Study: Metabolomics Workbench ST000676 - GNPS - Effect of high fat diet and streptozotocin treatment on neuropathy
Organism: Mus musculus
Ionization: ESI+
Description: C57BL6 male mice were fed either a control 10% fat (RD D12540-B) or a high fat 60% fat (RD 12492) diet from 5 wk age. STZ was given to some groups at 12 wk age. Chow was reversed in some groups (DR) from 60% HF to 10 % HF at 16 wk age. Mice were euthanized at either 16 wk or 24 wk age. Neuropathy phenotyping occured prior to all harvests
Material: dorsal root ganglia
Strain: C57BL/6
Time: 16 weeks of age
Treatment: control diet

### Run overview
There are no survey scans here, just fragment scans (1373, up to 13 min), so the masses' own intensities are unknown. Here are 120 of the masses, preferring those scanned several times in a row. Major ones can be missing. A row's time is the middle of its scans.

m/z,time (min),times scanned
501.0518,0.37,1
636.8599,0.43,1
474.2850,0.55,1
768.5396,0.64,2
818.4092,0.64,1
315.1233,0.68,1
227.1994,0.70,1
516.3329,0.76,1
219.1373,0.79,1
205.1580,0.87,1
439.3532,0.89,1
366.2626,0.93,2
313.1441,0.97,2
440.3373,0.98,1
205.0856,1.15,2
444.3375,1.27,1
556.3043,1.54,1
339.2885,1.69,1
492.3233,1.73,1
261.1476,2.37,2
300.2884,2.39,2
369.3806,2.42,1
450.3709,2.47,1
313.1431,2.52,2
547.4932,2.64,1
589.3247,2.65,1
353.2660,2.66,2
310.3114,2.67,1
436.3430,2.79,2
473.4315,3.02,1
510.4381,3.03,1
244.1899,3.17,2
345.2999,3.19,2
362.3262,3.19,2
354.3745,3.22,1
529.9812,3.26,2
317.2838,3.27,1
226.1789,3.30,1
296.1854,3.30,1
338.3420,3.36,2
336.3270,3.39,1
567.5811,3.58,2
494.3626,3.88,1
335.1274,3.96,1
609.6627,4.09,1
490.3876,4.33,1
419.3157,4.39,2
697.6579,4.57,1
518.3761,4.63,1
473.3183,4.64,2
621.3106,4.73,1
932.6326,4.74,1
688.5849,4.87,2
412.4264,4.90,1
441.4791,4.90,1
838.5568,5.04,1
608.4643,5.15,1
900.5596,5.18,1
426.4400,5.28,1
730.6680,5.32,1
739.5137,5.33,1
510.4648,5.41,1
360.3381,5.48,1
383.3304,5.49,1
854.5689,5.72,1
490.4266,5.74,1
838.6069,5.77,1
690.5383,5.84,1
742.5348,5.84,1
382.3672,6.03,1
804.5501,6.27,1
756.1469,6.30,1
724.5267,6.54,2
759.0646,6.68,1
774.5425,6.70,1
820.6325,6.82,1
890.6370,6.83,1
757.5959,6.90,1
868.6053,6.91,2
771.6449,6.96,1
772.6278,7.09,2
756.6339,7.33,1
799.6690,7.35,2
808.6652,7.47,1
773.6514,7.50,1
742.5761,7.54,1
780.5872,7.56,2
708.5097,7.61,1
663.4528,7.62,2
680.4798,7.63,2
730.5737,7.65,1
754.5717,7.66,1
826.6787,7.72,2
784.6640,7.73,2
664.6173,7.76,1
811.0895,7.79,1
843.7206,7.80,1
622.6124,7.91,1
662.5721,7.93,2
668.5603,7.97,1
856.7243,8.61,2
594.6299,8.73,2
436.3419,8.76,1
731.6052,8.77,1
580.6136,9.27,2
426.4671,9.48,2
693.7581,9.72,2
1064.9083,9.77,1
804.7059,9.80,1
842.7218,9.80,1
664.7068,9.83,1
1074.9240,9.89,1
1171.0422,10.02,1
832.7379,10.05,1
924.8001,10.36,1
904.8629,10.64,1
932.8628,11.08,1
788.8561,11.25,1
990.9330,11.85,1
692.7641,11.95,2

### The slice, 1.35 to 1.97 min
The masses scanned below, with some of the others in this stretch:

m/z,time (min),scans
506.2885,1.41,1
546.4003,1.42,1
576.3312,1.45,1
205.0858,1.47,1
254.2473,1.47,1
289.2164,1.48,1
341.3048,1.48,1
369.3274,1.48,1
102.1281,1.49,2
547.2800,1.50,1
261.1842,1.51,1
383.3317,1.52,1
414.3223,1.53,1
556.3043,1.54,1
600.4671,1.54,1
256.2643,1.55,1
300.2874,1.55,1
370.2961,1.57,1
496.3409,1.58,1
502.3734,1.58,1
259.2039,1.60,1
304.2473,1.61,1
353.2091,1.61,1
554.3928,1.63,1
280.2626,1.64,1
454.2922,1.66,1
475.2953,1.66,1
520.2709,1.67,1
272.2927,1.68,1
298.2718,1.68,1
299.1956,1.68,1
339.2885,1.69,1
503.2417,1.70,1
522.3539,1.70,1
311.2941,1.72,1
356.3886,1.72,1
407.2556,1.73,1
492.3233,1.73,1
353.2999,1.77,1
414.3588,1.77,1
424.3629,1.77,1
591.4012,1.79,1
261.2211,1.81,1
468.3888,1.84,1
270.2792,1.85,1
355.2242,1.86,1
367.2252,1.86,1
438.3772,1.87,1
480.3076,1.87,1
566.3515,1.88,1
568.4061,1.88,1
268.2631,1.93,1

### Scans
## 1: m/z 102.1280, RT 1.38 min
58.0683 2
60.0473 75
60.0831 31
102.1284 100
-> Ion formula probably C6H16N+.

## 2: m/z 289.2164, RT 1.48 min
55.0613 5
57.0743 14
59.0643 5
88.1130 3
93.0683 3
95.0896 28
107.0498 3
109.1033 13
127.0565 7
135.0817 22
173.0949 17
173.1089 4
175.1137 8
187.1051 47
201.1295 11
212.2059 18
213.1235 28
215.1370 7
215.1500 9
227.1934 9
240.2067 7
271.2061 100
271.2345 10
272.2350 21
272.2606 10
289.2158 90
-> Ion formula probably C19H29O2+.

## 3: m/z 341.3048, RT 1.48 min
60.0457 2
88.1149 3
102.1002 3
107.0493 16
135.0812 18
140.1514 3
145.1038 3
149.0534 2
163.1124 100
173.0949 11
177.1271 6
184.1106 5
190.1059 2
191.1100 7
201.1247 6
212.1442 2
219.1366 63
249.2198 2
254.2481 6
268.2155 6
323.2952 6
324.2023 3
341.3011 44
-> Ion formula probably C21H41O3+.
Peak formulas, by exact mass:
  107.0493 C7H7O+
  135.0812 C9H11O+
  163.1124 C11H15O+
  177.1271 C12H17O+
  323.2952 C21H39O2+ (loss of H2O)
  341.3011 C21H41O3+ precursor

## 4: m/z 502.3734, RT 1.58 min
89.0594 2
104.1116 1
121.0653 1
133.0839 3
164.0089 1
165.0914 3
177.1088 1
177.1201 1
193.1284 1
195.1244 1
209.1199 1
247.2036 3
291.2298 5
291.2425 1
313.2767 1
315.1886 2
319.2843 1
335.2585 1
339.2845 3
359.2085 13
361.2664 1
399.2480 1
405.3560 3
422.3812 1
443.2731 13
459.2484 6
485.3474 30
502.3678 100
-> Mass differences fit NH3 to 485.3474. Low-mass fragments fit 89.0594 C4H9O2+.

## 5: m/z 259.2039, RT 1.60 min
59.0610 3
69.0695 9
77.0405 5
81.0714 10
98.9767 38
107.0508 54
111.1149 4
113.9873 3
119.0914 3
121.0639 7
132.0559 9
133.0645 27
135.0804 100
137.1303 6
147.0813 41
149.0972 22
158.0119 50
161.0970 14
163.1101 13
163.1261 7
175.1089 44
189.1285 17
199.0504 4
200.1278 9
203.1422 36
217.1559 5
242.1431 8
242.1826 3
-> Mass differences fit C4H8 to 203.1422. Low-mass fragments fit 69.0695 C5H9+.

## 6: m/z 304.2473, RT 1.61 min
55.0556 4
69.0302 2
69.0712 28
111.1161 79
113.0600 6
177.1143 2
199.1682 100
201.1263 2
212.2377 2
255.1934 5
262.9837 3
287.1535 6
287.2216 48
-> Mass differences fit NH3 to 287.2216. Low-mass fragments fit 111.1161 C8H15+.

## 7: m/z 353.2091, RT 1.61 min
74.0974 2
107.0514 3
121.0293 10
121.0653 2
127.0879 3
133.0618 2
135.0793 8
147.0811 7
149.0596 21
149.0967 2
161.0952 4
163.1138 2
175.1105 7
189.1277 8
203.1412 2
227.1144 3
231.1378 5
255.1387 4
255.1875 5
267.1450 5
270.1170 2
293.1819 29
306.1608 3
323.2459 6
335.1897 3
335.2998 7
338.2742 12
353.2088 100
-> Low-mass fragments fit 149.0967 C10H13O+, 121.0653 C8H9O+.

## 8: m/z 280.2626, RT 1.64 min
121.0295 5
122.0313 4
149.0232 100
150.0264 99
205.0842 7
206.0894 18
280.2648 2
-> Ion formula probably C18H34NO+. Another ion of the same compound would help confirm this. Much of the strong signal is not assigned to this ion.

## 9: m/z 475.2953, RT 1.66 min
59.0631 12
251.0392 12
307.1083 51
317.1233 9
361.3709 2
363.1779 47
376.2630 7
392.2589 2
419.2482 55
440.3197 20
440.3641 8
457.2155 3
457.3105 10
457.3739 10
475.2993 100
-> Composition C28H44O4P+; not identified further. A better scan would help confirm this.

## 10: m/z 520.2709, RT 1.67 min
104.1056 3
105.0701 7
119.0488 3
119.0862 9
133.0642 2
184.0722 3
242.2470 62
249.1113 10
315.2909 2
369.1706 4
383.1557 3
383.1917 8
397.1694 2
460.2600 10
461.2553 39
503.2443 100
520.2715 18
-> Ion formula probably C31H38NO6+.
Peak formulas, by exact mass:
  105.0701 C8H9+
  119.0862 C9H11+
  249.1113 C14H17O4+
  461.2553 C29H35NO4+•
  503.2443 C31H35O6+ (loss of NH3)
  520.2715 C31H38NO6+ precursor

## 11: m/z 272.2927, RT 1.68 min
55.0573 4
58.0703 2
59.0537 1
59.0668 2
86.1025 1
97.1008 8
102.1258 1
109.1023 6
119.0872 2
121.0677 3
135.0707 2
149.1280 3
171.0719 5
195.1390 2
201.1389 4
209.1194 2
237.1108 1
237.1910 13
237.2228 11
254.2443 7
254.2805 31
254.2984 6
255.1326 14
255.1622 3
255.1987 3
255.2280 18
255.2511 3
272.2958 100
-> Not annotated.

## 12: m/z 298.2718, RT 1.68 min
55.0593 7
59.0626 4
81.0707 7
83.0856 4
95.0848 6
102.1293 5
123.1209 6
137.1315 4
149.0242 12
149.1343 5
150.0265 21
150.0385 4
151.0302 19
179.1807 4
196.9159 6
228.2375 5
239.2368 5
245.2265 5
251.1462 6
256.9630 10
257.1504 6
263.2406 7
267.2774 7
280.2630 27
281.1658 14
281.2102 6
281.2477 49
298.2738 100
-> Composition C18H36NO2+; not identified further. A better scan would help confirm this.

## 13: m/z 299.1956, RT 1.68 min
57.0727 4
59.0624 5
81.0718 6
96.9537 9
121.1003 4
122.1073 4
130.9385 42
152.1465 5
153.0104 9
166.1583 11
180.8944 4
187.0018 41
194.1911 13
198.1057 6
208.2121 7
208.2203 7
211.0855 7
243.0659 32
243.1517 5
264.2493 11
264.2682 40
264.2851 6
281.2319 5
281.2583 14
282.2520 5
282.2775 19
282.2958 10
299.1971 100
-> Low-mass fragments fit 166.1583 C11H20N+.

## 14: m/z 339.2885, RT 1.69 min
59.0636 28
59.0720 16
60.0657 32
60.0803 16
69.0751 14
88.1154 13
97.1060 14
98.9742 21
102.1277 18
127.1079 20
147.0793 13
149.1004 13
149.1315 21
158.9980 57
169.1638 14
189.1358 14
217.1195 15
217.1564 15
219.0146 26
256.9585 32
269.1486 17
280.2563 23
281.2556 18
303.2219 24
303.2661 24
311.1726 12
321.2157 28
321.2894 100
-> Low-mass fragments fit 102.1277 C6H16N+, 60.0803 C3H10N+.

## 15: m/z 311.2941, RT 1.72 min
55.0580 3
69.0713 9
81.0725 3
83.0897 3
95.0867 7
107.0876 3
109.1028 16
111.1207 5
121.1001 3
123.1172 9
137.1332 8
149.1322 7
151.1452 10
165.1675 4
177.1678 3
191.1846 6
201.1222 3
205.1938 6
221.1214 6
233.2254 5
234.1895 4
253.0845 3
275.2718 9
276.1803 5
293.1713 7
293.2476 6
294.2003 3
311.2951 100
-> Composition C20H39O2+; not identified further.

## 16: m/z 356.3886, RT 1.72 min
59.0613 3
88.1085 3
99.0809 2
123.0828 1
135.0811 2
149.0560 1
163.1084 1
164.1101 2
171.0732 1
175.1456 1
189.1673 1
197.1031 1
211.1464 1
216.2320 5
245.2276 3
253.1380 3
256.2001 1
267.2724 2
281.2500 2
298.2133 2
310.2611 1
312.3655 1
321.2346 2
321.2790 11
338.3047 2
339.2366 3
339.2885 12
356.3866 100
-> Low-mass fragments fit 135.0811 C9H11O+, 99.0809 C6H11O+, 59.0613 C2H7N2+.

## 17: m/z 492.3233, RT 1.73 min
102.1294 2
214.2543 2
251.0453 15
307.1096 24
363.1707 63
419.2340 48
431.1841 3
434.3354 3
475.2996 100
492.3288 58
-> Formula candidates: C28H47NO4P+, score 0.32.

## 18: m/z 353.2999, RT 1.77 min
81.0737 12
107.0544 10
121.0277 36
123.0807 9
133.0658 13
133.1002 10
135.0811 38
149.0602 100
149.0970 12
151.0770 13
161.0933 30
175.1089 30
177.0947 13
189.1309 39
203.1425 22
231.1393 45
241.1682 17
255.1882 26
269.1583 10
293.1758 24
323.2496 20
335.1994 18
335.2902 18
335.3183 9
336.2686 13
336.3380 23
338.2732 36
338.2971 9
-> Mass differences fit H2O to 335.2902. Low-mass fragments fit 149.0970 C10H13O+, 135.0811 C9H11O+, 123.0807 C8H11O+.

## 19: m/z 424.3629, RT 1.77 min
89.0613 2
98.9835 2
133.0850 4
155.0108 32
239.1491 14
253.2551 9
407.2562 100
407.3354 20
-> Ion formula probably C22H50NO6+. Another ion of the same compound would help confirm this. Much of the strong signal is not assigned to this ion.

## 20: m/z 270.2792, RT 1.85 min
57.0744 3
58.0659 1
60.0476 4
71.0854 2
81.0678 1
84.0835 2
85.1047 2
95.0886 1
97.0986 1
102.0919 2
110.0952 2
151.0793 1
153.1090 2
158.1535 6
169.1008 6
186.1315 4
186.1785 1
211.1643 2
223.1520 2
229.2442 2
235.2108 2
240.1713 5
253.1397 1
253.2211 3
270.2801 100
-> Ion formula probably C17H36NO+.

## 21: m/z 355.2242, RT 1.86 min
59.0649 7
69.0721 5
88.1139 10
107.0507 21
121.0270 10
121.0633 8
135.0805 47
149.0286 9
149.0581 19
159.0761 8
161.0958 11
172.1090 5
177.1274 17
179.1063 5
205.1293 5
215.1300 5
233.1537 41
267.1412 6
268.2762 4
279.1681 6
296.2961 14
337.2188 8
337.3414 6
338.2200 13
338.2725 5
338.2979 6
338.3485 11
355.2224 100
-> Ion formula probably C21H32NaO3+.
Peak formulas, by exact mass:
  121.0270 C5H6NaO2+
  121.0633 C6H10NaO+
  135.0805 C9H11O+
  149.0581 C7H10NaO2+
  161.0958 C11H13O+
  177.1274 C12H17O+
  179.1063 C11H15O2+
  233.1537 C15H21O2+
  338.2200 C21H31NaO2+•
  355.2224 C21H32NaO3+ precursor

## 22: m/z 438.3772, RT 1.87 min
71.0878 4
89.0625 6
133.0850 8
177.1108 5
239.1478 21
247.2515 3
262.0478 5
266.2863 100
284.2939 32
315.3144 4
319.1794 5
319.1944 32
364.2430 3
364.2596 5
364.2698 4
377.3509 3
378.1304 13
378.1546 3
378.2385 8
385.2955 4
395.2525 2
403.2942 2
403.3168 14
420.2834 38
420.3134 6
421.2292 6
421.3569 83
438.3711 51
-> Composition C23H52NO6+; not identified further. A better scan would help confirm this.

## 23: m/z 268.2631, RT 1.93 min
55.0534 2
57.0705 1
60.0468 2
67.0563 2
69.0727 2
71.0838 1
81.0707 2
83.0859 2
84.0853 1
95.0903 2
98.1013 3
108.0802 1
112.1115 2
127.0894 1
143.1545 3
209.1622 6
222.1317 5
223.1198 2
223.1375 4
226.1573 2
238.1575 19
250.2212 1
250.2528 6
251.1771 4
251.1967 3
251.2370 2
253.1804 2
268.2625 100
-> Ion formula probably C17H34NO+. Another ion of the same compound would help confirm this.

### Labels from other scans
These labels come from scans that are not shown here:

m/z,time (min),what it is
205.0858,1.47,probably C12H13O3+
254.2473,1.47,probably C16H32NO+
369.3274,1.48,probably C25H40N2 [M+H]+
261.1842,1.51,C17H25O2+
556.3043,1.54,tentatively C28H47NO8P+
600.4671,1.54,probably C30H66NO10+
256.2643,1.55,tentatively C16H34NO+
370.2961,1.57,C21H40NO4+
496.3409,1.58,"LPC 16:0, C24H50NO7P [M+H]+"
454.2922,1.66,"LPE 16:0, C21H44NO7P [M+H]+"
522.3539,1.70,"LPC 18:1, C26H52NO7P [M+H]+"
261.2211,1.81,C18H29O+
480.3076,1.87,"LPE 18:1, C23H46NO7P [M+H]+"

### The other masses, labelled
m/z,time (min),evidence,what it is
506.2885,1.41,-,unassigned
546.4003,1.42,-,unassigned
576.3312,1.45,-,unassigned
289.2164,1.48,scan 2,tentatively C19H29O2+
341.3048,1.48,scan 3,tentatively C21H41O3+
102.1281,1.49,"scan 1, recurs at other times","tentatively C6H16N+ (perhaps background, or a peak's tail)"
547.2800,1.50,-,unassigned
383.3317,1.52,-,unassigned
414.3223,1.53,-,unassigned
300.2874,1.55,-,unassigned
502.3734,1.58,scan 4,unassigned
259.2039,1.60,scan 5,unassigned
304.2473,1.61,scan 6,unassigned
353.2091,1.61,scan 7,unassigned
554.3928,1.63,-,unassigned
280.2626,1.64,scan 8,tentatively C18H34NO+ (the spectrum may be mixed)
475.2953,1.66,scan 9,probably C28H44O4P+
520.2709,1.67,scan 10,tentatively C31H38NO6+
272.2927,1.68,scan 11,unassigned
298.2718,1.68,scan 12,probably C18H36NO2+
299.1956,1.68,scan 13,unassigned
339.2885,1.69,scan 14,unassigned
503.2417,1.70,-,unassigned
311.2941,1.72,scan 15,probably C20H39O2+
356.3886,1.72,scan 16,unassigned
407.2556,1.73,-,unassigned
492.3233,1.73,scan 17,unassigned
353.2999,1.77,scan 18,unassigned
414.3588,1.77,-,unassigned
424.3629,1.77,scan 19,tentatively C22H50NO6+ (the spectrum may be mixed)
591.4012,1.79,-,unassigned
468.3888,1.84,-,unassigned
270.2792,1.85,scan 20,tentatively C17H36NO+
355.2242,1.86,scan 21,tentatively C21H32NaO3+
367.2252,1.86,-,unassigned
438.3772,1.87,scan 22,probably C23H52NO6+
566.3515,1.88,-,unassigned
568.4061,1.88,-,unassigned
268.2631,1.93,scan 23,tentatively C17H34NO+